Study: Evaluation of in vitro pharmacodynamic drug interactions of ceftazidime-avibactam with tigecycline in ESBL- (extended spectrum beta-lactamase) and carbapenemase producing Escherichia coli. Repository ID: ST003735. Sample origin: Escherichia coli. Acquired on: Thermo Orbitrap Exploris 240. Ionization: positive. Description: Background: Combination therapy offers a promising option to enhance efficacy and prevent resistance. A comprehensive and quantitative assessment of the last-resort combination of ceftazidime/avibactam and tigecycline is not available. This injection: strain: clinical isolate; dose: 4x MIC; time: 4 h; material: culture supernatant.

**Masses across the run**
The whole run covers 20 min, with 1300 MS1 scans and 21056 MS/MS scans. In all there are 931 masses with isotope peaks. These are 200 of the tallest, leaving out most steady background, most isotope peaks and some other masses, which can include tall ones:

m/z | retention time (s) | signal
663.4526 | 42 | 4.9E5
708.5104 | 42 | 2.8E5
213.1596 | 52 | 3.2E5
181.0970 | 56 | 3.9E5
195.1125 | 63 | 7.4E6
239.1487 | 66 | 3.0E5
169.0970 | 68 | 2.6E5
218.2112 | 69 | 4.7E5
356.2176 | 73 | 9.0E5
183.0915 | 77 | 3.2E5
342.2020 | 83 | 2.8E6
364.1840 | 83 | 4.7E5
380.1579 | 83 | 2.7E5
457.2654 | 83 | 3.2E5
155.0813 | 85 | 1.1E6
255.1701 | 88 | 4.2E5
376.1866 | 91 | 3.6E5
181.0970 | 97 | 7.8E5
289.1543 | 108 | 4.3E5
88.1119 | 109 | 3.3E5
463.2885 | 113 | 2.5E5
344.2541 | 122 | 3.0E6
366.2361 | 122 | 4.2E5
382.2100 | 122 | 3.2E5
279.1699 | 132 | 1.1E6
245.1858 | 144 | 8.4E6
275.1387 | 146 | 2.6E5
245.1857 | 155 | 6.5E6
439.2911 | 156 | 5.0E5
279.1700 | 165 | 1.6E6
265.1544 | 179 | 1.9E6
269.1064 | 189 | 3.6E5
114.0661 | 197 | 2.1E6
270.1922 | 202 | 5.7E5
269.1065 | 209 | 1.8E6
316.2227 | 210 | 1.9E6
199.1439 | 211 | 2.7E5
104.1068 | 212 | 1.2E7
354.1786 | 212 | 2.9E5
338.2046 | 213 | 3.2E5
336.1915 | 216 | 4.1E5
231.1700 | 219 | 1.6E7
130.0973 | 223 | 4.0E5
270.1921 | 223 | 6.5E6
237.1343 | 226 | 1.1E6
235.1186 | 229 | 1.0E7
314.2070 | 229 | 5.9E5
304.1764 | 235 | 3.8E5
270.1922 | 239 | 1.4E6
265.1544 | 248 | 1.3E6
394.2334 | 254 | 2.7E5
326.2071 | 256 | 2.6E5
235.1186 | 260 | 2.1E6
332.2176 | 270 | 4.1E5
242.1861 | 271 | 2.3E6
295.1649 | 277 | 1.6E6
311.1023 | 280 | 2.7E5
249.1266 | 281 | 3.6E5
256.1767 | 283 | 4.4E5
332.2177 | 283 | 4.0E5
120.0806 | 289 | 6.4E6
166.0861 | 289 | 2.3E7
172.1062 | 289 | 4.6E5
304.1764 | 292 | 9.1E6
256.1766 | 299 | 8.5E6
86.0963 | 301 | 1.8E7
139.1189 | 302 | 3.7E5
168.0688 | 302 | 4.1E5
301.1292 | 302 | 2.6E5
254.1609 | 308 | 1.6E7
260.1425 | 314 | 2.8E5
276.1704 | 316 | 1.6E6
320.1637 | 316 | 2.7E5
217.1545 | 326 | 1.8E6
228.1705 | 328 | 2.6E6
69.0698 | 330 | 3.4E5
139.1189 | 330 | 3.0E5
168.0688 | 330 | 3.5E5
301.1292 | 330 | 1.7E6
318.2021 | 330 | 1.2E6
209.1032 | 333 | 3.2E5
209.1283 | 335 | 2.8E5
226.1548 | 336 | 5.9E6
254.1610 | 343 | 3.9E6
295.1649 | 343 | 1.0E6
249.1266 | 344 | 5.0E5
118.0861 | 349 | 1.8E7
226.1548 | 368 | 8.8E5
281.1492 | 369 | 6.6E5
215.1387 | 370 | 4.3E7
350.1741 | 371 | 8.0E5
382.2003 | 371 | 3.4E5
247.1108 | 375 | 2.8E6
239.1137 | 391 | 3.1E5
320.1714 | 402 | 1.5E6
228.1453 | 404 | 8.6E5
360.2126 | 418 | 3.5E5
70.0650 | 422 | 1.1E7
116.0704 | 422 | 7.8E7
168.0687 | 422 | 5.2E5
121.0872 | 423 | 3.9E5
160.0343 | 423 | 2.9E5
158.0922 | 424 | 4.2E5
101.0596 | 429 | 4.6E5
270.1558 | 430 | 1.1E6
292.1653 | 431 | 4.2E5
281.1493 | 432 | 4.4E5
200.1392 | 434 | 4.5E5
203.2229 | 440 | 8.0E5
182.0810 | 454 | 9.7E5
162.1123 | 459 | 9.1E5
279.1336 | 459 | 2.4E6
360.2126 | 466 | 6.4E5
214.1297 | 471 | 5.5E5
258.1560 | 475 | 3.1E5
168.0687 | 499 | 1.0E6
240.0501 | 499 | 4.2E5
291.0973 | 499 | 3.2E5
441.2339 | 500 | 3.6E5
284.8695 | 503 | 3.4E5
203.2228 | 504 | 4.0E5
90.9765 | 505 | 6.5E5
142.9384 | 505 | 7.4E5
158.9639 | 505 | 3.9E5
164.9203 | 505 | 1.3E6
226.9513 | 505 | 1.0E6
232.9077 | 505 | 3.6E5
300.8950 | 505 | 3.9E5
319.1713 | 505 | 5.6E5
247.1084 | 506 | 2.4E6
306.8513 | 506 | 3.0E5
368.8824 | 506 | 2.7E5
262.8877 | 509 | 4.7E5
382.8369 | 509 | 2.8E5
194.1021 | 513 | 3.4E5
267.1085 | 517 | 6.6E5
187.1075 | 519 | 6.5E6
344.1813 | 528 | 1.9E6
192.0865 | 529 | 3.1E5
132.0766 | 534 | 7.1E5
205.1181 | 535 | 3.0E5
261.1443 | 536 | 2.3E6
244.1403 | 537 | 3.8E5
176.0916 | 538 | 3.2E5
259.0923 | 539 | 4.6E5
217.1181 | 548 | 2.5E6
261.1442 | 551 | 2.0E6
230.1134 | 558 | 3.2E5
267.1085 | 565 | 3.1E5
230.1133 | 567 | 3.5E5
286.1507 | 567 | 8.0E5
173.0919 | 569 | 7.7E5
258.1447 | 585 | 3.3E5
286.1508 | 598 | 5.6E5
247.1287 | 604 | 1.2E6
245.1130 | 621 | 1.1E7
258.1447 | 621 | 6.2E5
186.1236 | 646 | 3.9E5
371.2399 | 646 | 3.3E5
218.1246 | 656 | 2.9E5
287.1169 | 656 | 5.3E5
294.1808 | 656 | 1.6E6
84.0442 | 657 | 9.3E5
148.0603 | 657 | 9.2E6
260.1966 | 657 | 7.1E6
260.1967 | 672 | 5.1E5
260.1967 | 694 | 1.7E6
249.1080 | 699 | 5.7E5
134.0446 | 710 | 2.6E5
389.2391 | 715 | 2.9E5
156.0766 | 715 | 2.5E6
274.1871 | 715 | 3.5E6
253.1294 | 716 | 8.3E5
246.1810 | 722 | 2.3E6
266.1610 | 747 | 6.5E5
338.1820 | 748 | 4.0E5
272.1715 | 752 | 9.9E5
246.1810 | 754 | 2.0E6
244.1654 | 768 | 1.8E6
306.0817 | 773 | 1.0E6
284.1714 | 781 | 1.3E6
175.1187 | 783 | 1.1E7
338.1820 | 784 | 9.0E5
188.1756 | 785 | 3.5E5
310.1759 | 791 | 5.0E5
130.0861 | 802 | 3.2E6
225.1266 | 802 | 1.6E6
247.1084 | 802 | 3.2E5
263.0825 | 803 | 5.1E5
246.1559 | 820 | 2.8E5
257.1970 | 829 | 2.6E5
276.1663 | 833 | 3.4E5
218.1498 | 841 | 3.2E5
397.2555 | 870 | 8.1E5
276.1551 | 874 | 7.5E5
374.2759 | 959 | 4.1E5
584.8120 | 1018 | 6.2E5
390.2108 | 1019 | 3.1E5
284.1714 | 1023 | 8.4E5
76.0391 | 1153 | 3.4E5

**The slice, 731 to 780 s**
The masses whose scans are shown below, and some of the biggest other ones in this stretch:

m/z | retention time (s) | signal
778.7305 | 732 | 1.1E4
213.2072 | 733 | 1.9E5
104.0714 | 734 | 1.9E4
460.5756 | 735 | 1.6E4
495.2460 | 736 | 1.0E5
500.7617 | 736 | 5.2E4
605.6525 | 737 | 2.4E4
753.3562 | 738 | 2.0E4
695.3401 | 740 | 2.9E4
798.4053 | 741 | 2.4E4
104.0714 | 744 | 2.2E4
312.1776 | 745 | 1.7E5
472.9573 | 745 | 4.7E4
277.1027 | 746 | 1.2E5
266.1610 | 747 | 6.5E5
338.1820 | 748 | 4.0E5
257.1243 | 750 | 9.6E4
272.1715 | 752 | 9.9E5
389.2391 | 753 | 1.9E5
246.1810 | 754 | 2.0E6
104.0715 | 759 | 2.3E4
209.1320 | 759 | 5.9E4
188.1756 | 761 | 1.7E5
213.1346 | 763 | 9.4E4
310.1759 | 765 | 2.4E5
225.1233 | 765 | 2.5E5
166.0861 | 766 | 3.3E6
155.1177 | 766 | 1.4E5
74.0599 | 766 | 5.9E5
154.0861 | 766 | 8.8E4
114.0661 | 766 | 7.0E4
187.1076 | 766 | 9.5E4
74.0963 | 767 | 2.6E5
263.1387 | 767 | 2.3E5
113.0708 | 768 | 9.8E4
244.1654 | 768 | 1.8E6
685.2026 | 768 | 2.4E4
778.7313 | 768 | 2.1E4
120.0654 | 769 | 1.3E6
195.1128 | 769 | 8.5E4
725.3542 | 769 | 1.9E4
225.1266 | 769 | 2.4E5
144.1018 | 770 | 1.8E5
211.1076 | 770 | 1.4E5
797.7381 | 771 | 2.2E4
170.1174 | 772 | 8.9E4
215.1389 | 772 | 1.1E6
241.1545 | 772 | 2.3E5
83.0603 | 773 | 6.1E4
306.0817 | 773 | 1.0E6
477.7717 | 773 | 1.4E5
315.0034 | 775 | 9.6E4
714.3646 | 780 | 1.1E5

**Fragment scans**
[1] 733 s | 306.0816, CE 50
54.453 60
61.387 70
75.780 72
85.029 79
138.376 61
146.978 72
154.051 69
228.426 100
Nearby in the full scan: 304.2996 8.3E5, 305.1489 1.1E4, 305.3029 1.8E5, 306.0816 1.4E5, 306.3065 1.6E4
Ion formula probably C11H16NO9+. This scan alone may not settle the call. Some main peaks are unassigned, so the spectrum may be mixed.

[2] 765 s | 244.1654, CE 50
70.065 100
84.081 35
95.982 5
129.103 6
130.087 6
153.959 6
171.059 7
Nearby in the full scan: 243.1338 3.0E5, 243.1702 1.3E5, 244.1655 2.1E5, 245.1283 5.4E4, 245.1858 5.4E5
C11H22N3O3+; most likely C11H21N3O3 as [M+H]+. No structure assigned.
Structure candidates for C11H21N3O3 [M+H]+, most likely first:
- 16% Lysylproline, NCCCCC(N)C(=O)N1CCCC1C(=O)O
- 14% prolyllysine, NCCCCC(NC(=O)C1CCCN1)C(=O)O
- 70% not listed
Peaks:
- 130.087 C6H12NO2+
- 129.103 C6H13N2O+
- 84.081 C5H10N+
- 70.065 C4H8N+

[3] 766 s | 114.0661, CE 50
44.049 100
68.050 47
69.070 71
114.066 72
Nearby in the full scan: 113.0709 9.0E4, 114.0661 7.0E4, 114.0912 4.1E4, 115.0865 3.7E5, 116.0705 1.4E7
C4H8N3O+; most likely C4H7N3O as [M+H]+. No structure assigned. The spectrum may be mixed.

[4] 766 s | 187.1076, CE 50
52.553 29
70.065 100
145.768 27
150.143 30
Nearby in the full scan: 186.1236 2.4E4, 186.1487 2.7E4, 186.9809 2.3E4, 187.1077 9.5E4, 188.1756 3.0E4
C8H15N2O3+; most likely C8H14N2O3 as [M+H]+. No structure assigned. This scan alone may not settle the call.
Peaks:
- 70.065 C4H8N+

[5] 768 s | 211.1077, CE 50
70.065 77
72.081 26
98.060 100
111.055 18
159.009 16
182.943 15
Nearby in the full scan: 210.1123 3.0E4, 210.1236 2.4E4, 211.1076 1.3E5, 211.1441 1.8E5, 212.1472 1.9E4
Composition C10H15N2O3+; not identified further.
Peaks:
- 111.055 C5H7N2O+
- 98.060 C5H8NO+
- 72.081 C4H10N+
- 70.065 C4H8N+

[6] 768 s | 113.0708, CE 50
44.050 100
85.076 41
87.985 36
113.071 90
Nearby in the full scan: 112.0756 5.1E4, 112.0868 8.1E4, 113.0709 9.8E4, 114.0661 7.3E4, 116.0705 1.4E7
Composition C5H9N2O+; not identified further.
Peaks:
- 113.071 C5H9N2O+ (precursor)
- 85.076 C4H9N2+ (loss of CO)
- 44.050 C2H6N+ (loss of C3H3NO)

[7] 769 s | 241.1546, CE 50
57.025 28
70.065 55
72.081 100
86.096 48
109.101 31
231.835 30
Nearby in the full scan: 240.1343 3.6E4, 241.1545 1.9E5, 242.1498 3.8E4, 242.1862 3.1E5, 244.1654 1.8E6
Composition C12H21N2O3+; not identified further.
Peaks:
- 109.101 C8H13+
- 86.096 C5H12N+
- 72.081 C4H10N+
- 70.065 C4H8N+

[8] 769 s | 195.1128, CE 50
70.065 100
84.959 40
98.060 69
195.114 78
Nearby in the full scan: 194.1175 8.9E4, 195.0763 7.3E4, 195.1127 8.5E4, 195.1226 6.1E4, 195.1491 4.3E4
Composition C10H15N2O2+; not identified further.
Peaks:
- 195.114 C10H15N2O2+ (precursor)
- 98.060 C5H8NO+ (loss of C5H7NO)
- 70.065 C4H8N+

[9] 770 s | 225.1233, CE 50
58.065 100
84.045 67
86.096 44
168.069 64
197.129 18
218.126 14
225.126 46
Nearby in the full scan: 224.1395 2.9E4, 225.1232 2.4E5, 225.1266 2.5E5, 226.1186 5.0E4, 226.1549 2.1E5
Composition C11H17N2O3+; not identified further.
Peaks:
- 197.129 C10H17N2O2+ (loss of CO)
- 86.096 C5H12N+
- 84.045 C4H6NO+
- 58.065 C3H8N+

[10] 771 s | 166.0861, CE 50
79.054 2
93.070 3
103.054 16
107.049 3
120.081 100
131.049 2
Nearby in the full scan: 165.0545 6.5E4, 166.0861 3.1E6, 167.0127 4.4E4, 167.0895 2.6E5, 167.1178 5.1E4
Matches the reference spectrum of Phenylalanine. Formula C9H11NO2, ion [M+H]+, structure NC(Cc1ccccc1)C(=O)O.
Peaks:
- 131.049 C9H7O+ (loss of H2O + NH3)
- 120.081 C8H10N+ (loss of CH2O2)
- 107.049 C7H7O+ (loss of C2H5NO)
- 103.054 C8H7+ (loss of CH5NO2)
- 93.070 C7H9+ (loss of C2H3NO2)
- 79.054 C6H7+ (loss of C3H5NO2)

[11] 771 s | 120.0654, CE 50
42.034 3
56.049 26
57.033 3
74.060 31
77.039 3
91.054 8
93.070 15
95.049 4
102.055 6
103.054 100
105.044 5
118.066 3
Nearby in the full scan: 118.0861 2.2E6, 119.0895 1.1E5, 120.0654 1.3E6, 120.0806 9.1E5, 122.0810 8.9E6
Composition C4H10NO3+; not identified further.

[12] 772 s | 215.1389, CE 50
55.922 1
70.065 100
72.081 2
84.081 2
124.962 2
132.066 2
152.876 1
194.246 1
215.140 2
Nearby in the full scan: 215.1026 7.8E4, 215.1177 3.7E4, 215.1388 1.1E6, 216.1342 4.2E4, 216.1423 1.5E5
Likely H-Pro-Val-OH, CC(C)C(NC(=O)C1CCCN1)C(=O)O or a close isomer (C10H18N2O3, [M+H]+).
Peaks:
- 215.140 C10H19N2O3+ (precursor)
- 70.065 C4H8N+

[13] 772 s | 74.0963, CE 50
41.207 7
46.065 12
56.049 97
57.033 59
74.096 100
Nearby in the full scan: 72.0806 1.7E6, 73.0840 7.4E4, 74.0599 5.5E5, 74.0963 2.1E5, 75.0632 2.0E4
Ion formula probably C4H12N+. The spectrum may be mixed.

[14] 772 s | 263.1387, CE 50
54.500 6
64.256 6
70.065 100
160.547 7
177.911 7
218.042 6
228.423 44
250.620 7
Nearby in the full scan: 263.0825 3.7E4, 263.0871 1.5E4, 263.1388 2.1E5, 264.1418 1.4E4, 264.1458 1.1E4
C14H19N2O3+; most likely C14H18N2O3 as [M+H]+. No structure assigned. This scan alone may not settle the call.
Structure candidates for C14H18N2O3 [M+H]+, most likely first:
- 35% Prolylyphenylalanine, O=C(O)C(Cc1ccccc1)NC(=O)C1CCCN1
- 65% not listed
Peaks:
- 70.065 C4H8N+

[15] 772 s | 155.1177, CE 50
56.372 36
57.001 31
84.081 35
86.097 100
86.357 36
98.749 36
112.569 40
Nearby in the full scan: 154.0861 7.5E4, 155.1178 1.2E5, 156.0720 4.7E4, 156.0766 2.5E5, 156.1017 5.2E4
C8H15N2O+; most likely C8H14N2O as [M+H]+. No structure assigned. Some main peaks are unassigned, so the spectrum may be mixed.

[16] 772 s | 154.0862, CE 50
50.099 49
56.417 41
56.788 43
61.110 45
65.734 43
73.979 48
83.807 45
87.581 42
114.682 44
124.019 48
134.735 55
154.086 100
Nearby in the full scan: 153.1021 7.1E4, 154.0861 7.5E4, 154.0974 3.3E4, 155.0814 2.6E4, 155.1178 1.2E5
Composition C8H12NO2+; not identified further. This scan alone may not settle the call. Some main peaks are unassigned, so the spectrum may be mixed.

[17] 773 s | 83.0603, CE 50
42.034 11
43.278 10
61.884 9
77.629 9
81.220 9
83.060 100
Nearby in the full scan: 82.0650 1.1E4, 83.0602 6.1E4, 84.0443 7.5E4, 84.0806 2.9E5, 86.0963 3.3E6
Composition C4H7N2+; not identified further. This scan alone may not settle the call.

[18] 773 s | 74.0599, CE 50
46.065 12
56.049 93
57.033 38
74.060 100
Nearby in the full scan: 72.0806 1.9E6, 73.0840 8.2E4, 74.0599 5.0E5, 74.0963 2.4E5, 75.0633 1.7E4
C3H8NO+; most likely C3H7NO as [M+H]+. No structure assigned.
Structure candidates for C3H7NO [M+H]+, most likely first:
- 39% Aminoacetone, CC(=O)CN
- 9% Propanamide, CCC(N)=O
- 3% 2-aminoprop-2-en-1-ol, C=C(N)CO
- 49% not listed
Peaks:
- 74.060 C3H8NO+ (precursor)
- 57.033 C3H5O+ (loss of NH3)
- 56.049 C3H6N+ (loss of H2O)
- 46.065 C2H8N+ (loss of CO)

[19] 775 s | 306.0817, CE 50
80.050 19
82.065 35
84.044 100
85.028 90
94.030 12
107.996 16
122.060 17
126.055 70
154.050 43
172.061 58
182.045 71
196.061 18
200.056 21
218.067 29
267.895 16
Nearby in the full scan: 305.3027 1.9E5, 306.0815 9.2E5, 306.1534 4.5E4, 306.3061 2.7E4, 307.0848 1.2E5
C11H16NO9+; most likely C11H15NO9 as [M+H]+. No structure assigned. Likely class: Carboxylic acids and derivatives.
Peaks:
- 218.067 C8H12NO6+ (loss of C3H4O3)
- 200.056 C8H10NO5+
- 196.061 C9H10NO4+
- 182.045 C8H8NO4+
- 172.061 C7H10NO4+
- 154.050 C7H8NO3+
- 126.055 C6H8NO2+
- 122.060 C7H8NO+
- 85.028 C4H5O2+
- 84.044 C4H6NO+
- 82.065 C5H8N+
- 80.050 C5H6N+

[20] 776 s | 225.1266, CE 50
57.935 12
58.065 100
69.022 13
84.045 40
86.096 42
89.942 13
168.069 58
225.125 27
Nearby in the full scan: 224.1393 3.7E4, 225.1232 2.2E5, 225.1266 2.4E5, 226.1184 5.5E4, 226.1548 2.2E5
Composition C8H21N2O3S+; not identified further.
Peaks:
- 225.125 C8H21N2O3S+ (precursor)
- 168.069 C5H14NO3S+ (loss of C3H7N)
- 86.096 C5H12N+
- 84.045 C4H6NO+
- 58.065 C3H8N+

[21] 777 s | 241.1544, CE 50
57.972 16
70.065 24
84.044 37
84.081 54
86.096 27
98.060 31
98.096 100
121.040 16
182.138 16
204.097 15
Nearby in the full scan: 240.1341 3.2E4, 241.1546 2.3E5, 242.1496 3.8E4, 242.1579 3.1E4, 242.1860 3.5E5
Composition C12H21N2O3+; not identified further.
Peaks:
- 121.040 C6H5N2O+
- 98.096 C6H12N+
- 98.060 C5H8NO+
- 86.096 C5H12N+
- 84.081 C5H10N+
- 84.044 C4H6NO+
- 70.065 C4H8N+

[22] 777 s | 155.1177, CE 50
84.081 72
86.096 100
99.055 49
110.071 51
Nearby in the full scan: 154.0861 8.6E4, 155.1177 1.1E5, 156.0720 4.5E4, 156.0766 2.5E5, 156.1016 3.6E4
Composition C8H15N2O+; not identified further.
Peaks:
- 99.055 C4H7N2O+ (loss of C4H8)
- 86.096 C5H12N+ (loss of C3H3NO)
- 84.081 C5H10N+ (loss of C3H5NO)

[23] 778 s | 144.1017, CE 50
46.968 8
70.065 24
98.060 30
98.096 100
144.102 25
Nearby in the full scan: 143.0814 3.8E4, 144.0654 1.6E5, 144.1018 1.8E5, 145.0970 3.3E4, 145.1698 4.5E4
Composition C7H14NO2+; not identified further. Likely class: Carboxylic acids and derivatives.
Peaks:
- 144.102 C7H14NO2+ (precursor)
- 98.096 C6H12N+ (loss of CH2O2)
- 98.060 C5H8NO+ (loss of C2H6O)
- 70.065 C4H8N+ (loss of C3H6O2)

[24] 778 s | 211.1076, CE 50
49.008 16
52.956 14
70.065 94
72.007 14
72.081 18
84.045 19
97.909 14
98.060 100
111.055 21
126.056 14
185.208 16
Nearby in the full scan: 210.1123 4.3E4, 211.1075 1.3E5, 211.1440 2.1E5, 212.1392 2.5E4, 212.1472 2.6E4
Composition C10H15N2O3+; not identified further.
Peaks:
- 126.056 C6H8NO2+ (loss of C4H7NO)
- 111.055 C5H7N2O+
- 98.060 C5H8NO+
- 84.045 C4H6NO+
- 72.081 C4H10N+
- 70.065 C4H8N+
- 49.008 C4H+

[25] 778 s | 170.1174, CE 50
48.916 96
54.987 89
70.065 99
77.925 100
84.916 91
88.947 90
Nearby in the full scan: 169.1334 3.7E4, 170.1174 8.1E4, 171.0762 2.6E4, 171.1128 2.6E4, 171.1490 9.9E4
Ion formula probably C9H16NO2+. Some main peaks are unassigned, so the spectrum may be mixed.

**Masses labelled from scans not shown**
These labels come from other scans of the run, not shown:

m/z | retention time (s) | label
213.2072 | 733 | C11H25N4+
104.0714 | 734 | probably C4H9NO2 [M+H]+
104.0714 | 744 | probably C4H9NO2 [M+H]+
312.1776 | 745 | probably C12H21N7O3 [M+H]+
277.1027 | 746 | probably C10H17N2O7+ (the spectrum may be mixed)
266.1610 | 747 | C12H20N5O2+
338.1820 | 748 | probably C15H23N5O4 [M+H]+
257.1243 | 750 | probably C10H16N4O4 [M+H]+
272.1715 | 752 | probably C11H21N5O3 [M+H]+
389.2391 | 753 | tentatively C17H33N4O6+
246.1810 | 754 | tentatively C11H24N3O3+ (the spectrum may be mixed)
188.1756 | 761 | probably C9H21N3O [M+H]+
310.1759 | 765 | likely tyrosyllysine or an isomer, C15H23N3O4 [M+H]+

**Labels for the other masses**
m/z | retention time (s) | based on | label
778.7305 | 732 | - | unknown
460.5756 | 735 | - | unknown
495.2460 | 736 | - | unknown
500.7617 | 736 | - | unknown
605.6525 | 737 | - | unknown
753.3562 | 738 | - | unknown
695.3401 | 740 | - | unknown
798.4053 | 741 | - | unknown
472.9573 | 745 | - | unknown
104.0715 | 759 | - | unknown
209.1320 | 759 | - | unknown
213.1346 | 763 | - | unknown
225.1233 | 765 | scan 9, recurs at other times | C11H17N2O3+ (perhaps background, or a peak's tail)
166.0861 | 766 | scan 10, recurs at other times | putatively Phenylalanine, C9H11NO2 [M+H]+ (perhaps background, or a peak's tail)
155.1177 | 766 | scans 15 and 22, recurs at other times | probably C8H14N2O [M+H]+ (the spectrum may be mixed) (perhaps background, or a peak's tail)
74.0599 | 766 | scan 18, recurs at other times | probably C3H7NO [M+H]+ (perhaps background, or a peak's tail)
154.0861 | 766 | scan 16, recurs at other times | probably C8H12NO2+ (the spectrum may be mixed) (perhaps background, or a peak's tail)
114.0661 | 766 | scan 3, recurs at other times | probably C4H7N3O [M+H]+ (the spectrum may be mixed) (perhaps background, or a peak's tail)
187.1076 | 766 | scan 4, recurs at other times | probably C8H14N2O3 [M+H]+ (perhaps background, or a peak's tail)
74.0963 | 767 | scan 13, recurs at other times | tentatively C4H12N+ (the spectrum may be mixed) (perhaps background, or a peak's tail)
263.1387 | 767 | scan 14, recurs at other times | probably C14H18N2O3 [M+H]+ (perhaps background, or a peak's tail)
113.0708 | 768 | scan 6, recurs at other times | C5H9N2O+ (perhaps background, or a peak's tail)
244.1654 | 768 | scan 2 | probably C11H21N3O3 [M+H]+
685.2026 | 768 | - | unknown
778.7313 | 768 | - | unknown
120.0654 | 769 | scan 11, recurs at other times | probably C4H10NO3+ (perhaps background, or a peak's tail)
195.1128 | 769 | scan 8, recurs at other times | C10H15N2O2+ (perhaps background, or a peak's tail)
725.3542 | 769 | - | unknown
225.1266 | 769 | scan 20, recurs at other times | C8H21N2O3S+ (perhaps background, or a peak's tail)
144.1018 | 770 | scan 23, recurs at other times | C7H14NO2+ (perhaps background, or a peak's tail)
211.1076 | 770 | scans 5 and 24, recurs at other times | C10H15N2O3+ (perhaps background, or a peak's tail)
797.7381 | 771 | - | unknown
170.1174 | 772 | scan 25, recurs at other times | tentatively C9H16NO2+ (the spectrum may be mixed) (perhaps background, or a peak's tail)
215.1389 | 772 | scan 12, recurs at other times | likely H-Pro-Val-OH or an isomer, C10H18N2O3 [M+H]+ (perhaps background, or a peak's tail)
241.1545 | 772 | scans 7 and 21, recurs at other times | C12H21N2O3+ (perhaps background, or a peak's tail)
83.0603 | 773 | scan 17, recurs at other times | probably C4H7N2+ (perhaps background, or a peak's tail)
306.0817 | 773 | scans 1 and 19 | probably C11H15NO9 [M+H]+
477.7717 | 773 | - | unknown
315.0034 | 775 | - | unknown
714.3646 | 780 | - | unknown